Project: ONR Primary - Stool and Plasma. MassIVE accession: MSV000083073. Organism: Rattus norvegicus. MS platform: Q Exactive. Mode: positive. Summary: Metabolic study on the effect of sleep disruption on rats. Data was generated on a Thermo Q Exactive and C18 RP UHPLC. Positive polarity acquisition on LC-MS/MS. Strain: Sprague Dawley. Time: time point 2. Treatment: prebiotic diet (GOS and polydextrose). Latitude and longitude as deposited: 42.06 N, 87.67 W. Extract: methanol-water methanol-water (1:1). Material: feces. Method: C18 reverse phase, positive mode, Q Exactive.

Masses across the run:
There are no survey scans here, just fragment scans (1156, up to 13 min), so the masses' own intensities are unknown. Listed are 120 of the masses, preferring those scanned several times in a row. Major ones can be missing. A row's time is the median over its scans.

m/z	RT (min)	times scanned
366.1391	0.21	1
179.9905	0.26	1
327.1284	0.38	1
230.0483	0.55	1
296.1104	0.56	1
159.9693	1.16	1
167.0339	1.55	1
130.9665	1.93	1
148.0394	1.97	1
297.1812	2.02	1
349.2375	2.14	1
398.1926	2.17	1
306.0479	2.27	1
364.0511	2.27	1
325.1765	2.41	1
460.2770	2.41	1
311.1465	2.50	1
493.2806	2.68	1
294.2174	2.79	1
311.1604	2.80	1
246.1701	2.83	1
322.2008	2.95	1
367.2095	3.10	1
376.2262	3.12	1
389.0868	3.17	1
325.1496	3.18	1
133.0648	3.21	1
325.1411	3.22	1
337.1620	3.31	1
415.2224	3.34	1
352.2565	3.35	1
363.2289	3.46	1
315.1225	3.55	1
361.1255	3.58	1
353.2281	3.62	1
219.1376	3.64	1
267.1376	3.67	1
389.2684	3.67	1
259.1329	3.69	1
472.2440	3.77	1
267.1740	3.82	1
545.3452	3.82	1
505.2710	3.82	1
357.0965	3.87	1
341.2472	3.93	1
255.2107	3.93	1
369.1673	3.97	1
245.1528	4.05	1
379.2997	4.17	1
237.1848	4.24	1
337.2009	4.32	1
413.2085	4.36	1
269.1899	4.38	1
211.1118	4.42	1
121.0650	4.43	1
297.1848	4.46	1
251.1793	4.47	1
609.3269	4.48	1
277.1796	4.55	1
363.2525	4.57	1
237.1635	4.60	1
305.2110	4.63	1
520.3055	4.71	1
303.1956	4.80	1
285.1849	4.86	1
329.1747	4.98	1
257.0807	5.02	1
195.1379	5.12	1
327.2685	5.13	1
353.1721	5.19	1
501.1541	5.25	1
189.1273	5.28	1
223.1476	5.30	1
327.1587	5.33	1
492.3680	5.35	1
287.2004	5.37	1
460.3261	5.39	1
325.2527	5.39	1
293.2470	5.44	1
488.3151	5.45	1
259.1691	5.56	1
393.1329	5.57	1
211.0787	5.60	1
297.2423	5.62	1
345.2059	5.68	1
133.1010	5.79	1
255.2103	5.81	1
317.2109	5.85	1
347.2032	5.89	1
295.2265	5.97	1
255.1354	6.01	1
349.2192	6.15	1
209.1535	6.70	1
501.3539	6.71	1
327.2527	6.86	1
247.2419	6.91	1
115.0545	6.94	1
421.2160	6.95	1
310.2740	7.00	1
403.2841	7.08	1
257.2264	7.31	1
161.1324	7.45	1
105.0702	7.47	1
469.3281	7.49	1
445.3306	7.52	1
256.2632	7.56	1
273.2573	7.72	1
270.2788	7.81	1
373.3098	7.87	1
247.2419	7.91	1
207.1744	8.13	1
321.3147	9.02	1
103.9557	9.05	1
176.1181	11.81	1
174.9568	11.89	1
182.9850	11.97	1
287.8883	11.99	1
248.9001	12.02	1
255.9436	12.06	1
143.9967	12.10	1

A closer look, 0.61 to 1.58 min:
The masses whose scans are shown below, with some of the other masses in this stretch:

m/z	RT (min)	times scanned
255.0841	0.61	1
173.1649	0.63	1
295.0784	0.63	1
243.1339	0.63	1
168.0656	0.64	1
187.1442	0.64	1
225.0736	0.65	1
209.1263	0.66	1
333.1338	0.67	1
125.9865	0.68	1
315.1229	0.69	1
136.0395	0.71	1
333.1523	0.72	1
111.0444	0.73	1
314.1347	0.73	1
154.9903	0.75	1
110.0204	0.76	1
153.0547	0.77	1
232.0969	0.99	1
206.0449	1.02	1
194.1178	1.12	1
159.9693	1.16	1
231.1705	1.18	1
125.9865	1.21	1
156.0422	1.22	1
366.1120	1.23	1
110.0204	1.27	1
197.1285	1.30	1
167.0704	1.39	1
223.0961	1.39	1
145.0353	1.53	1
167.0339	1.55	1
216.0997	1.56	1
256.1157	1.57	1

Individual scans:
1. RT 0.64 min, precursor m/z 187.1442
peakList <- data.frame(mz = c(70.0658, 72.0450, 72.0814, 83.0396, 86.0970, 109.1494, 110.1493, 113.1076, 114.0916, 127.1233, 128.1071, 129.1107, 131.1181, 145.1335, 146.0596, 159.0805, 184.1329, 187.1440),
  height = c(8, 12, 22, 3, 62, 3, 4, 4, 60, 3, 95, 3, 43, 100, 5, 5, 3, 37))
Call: [M+H]+ of N-(5-acetamidopentyl)acetamide (C9H18N2O2); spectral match. CC(=O)NCCCCCNC(C)=O.
Peak formulas, by exact mass: 72.0450 C3H6NO+; 72.0814 C4H10N+; 86.0970 C5H12N+; 113.1076 C6H13N2+ loss of C3H6O2; 114.0916 C6H12NO+ loss of C3H7NO; 127.1233 C7H15N2+ loss of C2H4O2; 128.1071 C7H14NO+ loss of C2H5NO; 131.1181 C6H15N2O+ loss of C3H4O; 145.1335 C7H17N2O+ loss of C2H2O; 187.1440 C9H19N2O2+ (precursor)

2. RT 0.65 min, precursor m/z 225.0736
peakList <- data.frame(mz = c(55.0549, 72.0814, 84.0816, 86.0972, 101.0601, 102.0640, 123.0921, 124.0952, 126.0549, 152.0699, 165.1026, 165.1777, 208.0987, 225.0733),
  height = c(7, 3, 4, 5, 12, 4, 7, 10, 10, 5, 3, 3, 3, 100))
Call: Fragments with one fitting formula: 101.0601 C5H9O2+, 72.0814 C4H10N+.

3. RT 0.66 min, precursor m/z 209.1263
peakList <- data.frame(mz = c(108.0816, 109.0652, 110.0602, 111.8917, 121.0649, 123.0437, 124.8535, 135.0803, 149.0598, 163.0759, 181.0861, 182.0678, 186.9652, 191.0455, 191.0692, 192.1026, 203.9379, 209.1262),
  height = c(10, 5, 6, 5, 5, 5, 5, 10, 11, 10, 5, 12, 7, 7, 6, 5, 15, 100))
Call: Elutes with scan 1, and together they fit one molecule, C9H18N2O2, as [M+H]+ there and [M+Na]+ here. That would make the ion C9H18N2NaO2+.

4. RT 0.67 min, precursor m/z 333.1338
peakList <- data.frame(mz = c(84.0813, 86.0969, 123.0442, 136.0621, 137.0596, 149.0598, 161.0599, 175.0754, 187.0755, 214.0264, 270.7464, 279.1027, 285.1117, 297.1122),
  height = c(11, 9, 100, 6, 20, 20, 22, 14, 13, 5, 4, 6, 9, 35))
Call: Losses from the precursor: 2 H2O to 297.1122, C6H10O4 to 187.0755. Fragments with one fitting formula: 136.0621 C5H6N5+, 123.0442 C7H7O2+, 86.0969 C5H12N+, 84.0813 C5H10N+.

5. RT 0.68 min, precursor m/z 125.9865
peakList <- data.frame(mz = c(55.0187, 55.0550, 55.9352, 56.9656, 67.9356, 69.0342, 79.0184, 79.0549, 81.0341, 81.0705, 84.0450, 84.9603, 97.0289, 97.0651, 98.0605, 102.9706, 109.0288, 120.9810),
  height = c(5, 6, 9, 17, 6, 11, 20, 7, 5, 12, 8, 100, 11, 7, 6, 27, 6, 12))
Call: Probably not a sample metabolite as such: calcium adduct ion, CaC3H4NO2+. (p = 0.65)

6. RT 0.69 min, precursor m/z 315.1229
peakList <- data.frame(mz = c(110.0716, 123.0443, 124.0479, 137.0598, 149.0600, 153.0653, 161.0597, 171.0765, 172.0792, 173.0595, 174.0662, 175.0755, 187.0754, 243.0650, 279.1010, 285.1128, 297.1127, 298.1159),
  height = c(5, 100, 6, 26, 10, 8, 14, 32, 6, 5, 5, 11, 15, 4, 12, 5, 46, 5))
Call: Best ion formula, uncertain: C18H19O5+. (p = 0.84).
Peak formulas, by exact mass: 123.0443 C7H7O2+; 137.0598 C8H9O2+; 149.0600 C9H9O2+; 161.0597 C10H9O2+; 173.0595 C11H9O2+; 175.0755 C11H11O2+; 187.0754 C12H11O2+; 243.0650 C14H11O4+ loss of C4H8O; 279.1010 C18H15O3+ loss of 2 H2O; 285.1128 C17H17O4+ loss of CH2O; 297.1127 C18H17O4+ loss of H2O

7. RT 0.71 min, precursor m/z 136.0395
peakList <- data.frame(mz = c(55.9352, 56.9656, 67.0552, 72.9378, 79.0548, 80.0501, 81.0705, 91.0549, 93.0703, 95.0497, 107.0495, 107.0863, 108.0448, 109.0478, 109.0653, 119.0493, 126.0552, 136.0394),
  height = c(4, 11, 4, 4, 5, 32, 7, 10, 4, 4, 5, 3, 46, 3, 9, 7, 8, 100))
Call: Tentatively 5-Aminosalicylic acid, Nc1ccc(O)c(C(=O)O)c1 (C7H7NO3, [M+H-H2O]+). (p = 0.62).
Candidates for C7H7NO3 [M+H-H2O]+, with the chance of each: 5-Aminosalicylic acid, Nc1ccc(O)c(C(=O)O)c1: 0.62; 3-Hydroxyanthranilic acid, Nc1c(O)cccc1C(=O)O: 0.06; 3-aminosalicylic acid, Nc1cccc(C(=O)O)c1O: 0.04; something else: 0.28
Peak formulas, by exact mass: 80.0501 C5H6N+ loss of C2O2; 108.0448 C6H6NO+ loss of CO; 136.0394 C7H6NO2+ (precursor)

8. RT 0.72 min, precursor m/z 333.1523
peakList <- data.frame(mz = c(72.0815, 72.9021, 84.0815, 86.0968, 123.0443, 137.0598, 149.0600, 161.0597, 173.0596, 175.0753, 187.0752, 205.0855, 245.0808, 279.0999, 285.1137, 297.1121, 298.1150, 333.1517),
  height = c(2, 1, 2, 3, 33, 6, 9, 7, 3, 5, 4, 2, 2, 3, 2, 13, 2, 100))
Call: Fragments with one fitting formula: 123.0443 C7H7O2+, 86.0968 C5H12N+.

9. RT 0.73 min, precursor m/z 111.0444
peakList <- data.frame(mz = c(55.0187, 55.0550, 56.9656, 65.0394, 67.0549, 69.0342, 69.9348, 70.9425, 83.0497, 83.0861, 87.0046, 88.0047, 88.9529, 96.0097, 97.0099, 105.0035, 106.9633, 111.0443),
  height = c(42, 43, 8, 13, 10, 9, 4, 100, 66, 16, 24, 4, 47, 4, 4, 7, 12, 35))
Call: Likely formula C6H6O2 ([M+H]+, ion C6H7O2+).

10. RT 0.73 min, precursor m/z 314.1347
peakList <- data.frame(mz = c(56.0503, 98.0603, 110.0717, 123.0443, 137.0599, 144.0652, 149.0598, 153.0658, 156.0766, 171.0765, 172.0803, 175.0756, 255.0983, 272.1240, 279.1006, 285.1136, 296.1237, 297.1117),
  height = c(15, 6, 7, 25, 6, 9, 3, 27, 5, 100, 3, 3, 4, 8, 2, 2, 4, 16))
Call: Best formula C13H19N3O6 as [M+H]+; not identified further.
Peak formulas, by exact mass: 56.0503 C3H6N+; 98.0603 C5H8NO+; 110.0717 C5H8N3+; 123.0443 C7H7O2+; 137.0599 C8H9O2+; 144.0652 C6H10NO3+; 153.0658 C7H9N2O2+; 156.0766 C6H10N3O2+; 171.0765 C7H11N2O3+; 272.1240 C11H18N3O5+ loss of C2H2O; 296.1237 C13H18N3O5+ loss of H2O

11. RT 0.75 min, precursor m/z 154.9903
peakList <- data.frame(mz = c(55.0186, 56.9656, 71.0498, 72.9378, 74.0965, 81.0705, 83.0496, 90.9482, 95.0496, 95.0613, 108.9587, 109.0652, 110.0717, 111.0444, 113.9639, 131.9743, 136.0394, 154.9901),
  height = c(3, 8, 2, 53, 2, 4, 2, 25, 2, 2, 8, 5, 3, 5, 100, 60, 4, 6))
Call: Likely inorganic or metal-containing ion. (p = 0.80)

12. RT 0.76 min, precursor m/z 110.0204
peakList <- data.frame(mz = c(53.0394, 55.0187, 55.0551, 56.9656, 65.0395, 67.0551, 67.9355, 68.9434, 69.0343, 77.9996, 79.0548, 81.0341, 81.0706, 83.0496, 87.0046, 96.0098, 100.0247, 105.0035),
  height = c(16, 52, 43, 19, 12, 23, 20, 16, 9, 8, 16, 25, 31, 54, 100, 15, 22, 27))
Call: Likely inorganic or metal-containing ion. A better scan would help confirm this. (p = 0.89)

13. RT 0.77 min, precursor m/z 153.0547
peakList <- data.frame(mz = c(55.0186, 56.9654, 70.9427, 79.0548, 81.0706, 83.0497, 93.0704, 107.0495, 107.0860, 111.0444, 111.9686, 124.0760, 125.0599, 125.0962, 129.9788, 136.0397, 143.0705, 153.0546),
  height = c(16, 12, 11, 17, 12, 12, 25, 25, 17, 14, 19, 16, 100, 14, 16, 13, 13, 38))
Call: Likely formula C8H8O3 ([M+H]+, ion C8H9O3+). (p = 0.87).
Candidates for C8H8O3 [M+H]+, with the chance of each: 4-hydroxyphenylacetic acid, O=C(O)Cc1ccc(O)cc1: 0.07; 4-Hydroxy-2-methoxybenzaldehyde, COc1cc(O)ccc1C=O: 0.03; something else: 0.90
Peak formulas, by exact mass: 55.0186 C3H3O+ loss of C5H6O2; 79.0548 C6H7+ loss of C2H2O3; 81.0706 C6H9+ loss of C2O3; 83.0497 C5H7O+ loss of C3H2O2; 107.0495 C7H7O+ loss of CH2O2; 111.0444 C6H7O2+ loss of C2H2O; 125.0599 C7H9O2+ loss of CO; 153.0546 C8H9O3+ (precursor)

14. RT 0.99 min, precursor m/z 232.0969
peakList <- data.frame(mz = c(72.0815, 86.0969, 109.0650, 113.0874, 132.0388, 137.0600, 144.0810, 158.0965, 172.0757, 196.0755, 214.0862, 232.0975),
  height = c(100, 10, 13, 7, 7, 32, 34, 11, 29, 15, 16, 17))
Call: Ion formula C13H14NO3+; adduct and structure open. (p = 0.98).
Candidates for C13H13NO3 [M+H]+, with the chance of each: 2-(1,3,4,9-tetrahydropyrano[3,4-b]indol-1-yl)acetic acid, O=C(O)CC1OCCc2c1[nH]c1ccccc21: 0.24; 5-(1H-indol-3-yl)-2-oxopentanoic acid, O=C(O)C(=O)CCCc1c[nH]c2ccccc12: 0.04; something else: 0.72
Peak formulas, by exact mass: 109.0650 C7H9O+; 137.0600 C8H9O2+ loss of C5H5NO; 144.0810 C10H10N+ loss of C3H4O3; 158.0965 C11H12N+ loss of C2H2O3; 172.0757 C11H10NO+ loss of C2H4O2; 196.0755 C13H10NO+ loss of 2 H2O; 214.0862 C13H12NO2+ loss of H2O; 232.0975 C13H14NO3+ (precursor)

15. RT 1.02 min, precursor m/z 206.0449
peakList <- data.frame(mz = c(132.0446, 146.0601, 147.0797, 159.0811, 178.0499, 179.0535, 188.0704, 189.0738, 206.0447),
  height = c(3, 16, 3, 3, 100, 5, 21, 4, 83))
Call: [M+H]+ of C10H7NO4, probably xanthurenic acid, O=C(O)c1cc(O)c2cccc(O)c2n1. (p = 0.75).
Candidates for C10H7NO4 [M+H]+, with the chance of each: xanthurenic acid, O=C(O)c1cc(O)c2cccc(O)c2n1: 0.75; something else: 0.25
Peak formulas, by exact mass: 178.0499 C9H8NO3+ loss of CO; 206.0447 C10H8NO4+ (precursor)

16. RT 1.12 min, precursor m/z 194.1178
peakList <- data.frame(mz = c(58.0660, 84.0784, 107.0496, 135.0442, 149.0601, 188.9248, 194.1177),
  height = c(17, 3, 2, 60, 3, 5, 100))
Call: Tentatively (4-carboxyphenyl)methyl-trimethylazanium, C[N+](C)(C)Cc1ccc(C(=O)O)cc1 (C11H16NO2, [M]+). (p = 0.57).
Candidates for C11H16NO2 [M]+, with the chance of each: (4-carboxyphenyl)methyl-trimethylazanium, C[N+](C)(C)Cc1ccc(C(=O)O)cc1: 0.57; (3-carboxyphenyl)methyl-trimethylazanium, C[N+](C)(C)Cc1cccc(C(=O)O)c1: 0.06; something else: 0.37
Peak formulas, by exact mass: 58.0660 C3H8N+; 107.0496 C7H7O+ loss of C4H9NO; 135.0442 C8H7O2+ loss of C3H9N; 149.0601 C9H9O2+ loss of C2H7N; 194.1177 C11H16NO2+ (precursor)

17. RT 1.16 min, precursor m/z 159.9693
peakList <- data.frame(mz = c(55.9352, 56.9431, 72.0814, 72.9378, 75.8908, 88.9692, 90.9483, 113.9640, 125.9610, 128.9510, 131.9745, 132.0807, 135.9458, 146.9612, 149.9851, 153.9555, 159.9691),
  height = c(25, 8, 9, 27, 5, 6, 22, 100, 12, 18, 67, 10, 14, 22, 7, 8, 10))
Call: Likely inorganic or metal-containing ion. (p = 0.80)

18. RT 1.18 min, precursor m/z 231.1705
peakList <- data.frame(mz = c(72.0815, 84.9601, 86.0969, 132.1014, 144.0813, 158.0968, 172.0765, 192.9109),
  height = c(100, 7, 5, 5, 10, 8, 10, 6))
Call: Likely formula C11H22N2O3 ([M+H]+, ion C11H23N2O3+). (p = 0.96). Likely class: Carboxylic acids and derivatives.
Candidates for C11H22N2O3 [M+H]+, with the chance of each: Valylleucine, CC(C)CC(NC(=O)C(N)C(C)C)C(=O)O: 0.08; ValylIsoleucine, CCC(C)C(NC(=O)C(N)C(C)C)C(=O)O: 0.05; something else: 0.87
Peak formulas, by exact mass: 72.0815 C4H10N+; 86.0969 C5H12N+; 132.1014 C6H14NO2+ loss of C5H9NO

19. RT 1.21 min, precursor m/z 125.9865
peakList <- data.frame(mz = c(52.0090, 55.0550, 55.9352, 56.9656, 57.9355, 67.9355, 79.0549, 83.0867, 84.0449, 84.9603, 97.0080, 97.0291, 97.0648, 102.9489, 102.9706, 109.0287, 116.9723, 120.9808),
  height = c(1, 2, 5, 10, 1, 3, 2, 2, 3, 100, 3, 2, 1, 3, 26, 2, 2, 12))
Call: Probably not a sample metabolite as such: calcium adduct ion, CaC3H4NO2+. (p = 0.65)

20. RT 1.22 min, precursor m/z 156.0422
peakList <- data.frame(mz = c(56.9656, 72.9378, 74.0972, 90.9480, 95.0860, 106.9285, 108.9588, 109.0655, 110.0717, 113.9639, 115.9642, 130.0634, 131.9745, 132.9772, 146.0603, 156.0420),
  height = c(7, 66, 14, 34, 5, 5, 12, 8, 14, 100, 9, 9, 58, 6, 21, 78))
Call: No annotation.

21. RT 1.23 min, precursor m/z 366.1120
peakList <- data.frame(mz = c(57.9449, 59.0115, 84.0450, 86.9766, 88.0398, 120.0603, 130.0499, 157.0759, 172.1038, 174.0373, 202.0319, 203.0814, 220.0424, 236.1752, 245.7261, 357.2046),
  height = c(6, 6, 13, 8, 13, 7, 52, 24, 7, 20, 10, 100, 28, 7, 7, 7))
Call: Best ion formula, uncertain: C16H20N3O5S+. (p = 0.66).
Candidates for C16H19N3O5S [M+H]+, with the chance of each: CC(=O)NC(CSC(c1c[nH]c2ccccc12)C(N)C(=O)O)C(=O)O (in silico): 0.17; something else: 0.83
Peak formulas, by exact mass: 84.0450 C4H6NO+; 88.0398 C3H6NO2+; 130.0499 C5H8NO3+; 157.0759 C10H9N2+; 174.0373 C10H8NS+; 202.0319 C11H8NOS+; 203.0814 C11H11N2O2+; 220.0424 C11H10NO2S+

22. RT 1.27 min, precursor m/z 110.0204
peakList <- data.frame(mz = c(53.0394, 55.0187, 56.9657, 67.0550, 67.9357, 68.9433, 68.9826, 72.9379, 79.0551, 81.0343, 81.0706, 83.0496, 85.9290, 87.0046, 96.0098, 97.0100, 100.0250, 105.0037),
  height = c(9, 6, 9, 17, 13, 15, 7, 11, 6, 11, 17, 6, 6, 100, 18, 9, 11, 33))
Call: Likely inorganic or metal-containing ion. A better scan would help confirm this. (p = 0.90)

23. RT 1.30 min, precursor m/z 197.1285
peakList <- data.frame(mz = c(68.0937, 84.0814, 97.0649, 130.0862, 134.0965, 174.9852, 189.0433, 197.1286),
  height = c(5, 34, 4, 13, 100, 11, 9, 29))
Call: [M+H]+ of C10H16N2O2, probably alpha-Amino-1H-pyrrole-1-hexanoic acid, NC(CCCCn1cccc1)C(=O)O. (p = 0.71).
Candidates for C10H16N2O2 [M+H]+, with the chance of each: alpha-Amino-1H-pyrrole-1-hexanoic acid, NC(CCCCn1cccc1)C(=O)O: 0.71; something else: 0.29
Peak formulas, by exact mass: 84.0814 C5H10N+; 97.0649 C6H9O+; 130.0862 C6H12NO2+ loss of C4H5N; 134.0965 C9H12N+ loss of CH5NO2; 197.1286 C10H17N2O2+ (precursor)

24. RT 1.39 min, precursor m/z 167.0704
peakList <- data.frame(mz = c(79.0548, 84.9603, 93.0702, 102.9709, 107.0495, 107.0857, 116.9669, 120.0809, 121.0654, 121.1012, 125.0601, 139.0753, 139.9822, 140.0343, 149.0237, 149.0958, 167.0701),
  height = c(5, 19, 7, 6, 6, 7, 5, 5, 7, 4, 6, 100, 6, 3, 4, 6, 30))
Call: Best ion formula, uncertain: C9H11O3+. (p = 0.59).
Candidates for C9H10O3 [M+H]+, with the chance of each: 3,5-Dimethoxybenzaldehyde, COc1cc(C=O)cc(OC)c1: 0.47; something else: 0.53
Peak formulas, by exact mass: 79.0548 C6H7+ loss of C3H4O3; 93.0702 C7H9+ loss of C2H2O3; 107.0495 C7H7O+ loss of C2H4O2; 121.0654 C8H9O+ loss of CH2O2; 125.0601 C7H9O2+ loss of C2H2O; 139.0753 C8H11O2+ loss of CO; 167.0701 C9H11O3+ (precursor)

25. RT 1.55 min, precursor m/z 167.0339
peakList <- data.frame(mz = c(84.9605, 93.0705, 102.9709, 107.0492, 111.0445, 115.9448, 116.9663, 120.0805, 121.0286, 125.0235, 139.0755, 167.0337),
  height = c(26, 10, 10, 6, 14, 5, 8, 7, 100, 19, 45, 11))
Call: Likely formula C8H6O4 ([M+H]+, ion C8H7O4+). (p = 0.83).
Peak formulas, by exact mass: 111.0445 C6H7O2+ loss of C2O2; 121.0286 C7H5O2+ loss of CH2O2; 125.0235 C6H5O3+ loss of C2H2O; 167.0337 C8H7O4+ (precursor)

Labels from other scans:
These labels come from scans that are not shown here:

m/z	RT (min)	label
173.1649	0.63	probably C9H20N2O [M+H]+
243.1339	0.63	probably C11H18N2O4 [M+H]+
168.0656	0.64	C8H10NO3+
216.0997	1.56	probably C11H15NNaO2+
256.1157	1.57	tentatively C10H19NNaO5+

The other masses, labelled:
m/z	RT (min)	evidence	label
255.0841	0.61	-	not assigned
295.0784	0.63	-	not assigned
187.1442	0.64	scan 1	putatively N-(5-acetamidopentyl)acetamide, C9H18N2O2 [M+H]+
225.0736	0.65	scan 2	not assigned
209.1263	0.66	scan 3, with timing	probably [M+Na]+ of the molecule that gives 187.1442 (putatively N-(5-acetamidopentyl)acetamide)
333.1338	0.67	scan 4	not assigned
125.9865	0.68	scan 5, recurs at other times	probably a calcium adduct ion (perhaps background, or a peak's tail)
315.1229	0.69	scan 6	tentatively C18H19O5+
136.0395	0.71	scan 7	tentatively 5-Aminosalicylic acid, C7H7NO3 [M+H-H2O]+
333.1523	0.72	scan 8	not assigned
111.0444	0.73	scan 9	probably C6H6O2 [M+H]+
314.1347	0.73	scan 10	probably C13H19N3O6 [M+H]+
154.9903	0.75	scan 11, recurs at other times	probably an inorganic or metal-containing ion (perhaps background, or a peak's tail)
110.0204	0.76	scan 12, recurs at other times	probably an inorganic or metal-containing ion (perhaps background, or a peak's tail)
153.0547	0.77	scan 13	probably C8H8O3 [M+H]+
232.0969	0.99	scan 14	C13H14NO3+
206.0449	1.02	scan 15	likely xanthurenic acid, C10H7NO4 [M+H]+
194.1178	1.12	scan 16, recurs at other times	tentatively (4-carboxyphenyl)methyl-trimethylazanium, C11H16NO2 [M]+, usually a lab contaminant (perhaps background, or a peak's tail)
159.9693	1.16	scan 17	probably an inorganic or metal-containing ion
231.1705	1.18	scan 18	probably C11H22N2O3 [M+H]+
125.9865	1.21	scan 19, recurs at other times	probably a calcium adduct ion (perhaps background, or a peak's tail)
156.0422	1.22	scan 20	not assigned
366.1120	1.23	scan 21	tentatively C16H20N3O5S+
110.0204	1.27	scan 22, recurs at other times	probably an inorganic or metal-containing ion (perhaps background, or a peak's tail)
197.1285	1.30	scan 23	likely alpha-Amino-1H-pyrrole-1-hexanoic acid, C10H16N2O2 [M+H]+
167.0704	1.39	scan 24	tentatively C9H11O3+
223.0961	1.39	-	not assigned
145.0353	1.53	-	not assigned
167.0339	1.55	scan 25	probably C8H6O4 [M+H]+

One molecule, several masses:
- At 0.64 min, 2 masses probably come from one molecule, putatively N-(5-acetamidopentyl)acetamide (C9H18N2O2): 187.1442 [M+H]+ and 209.1263 [M+Na]+.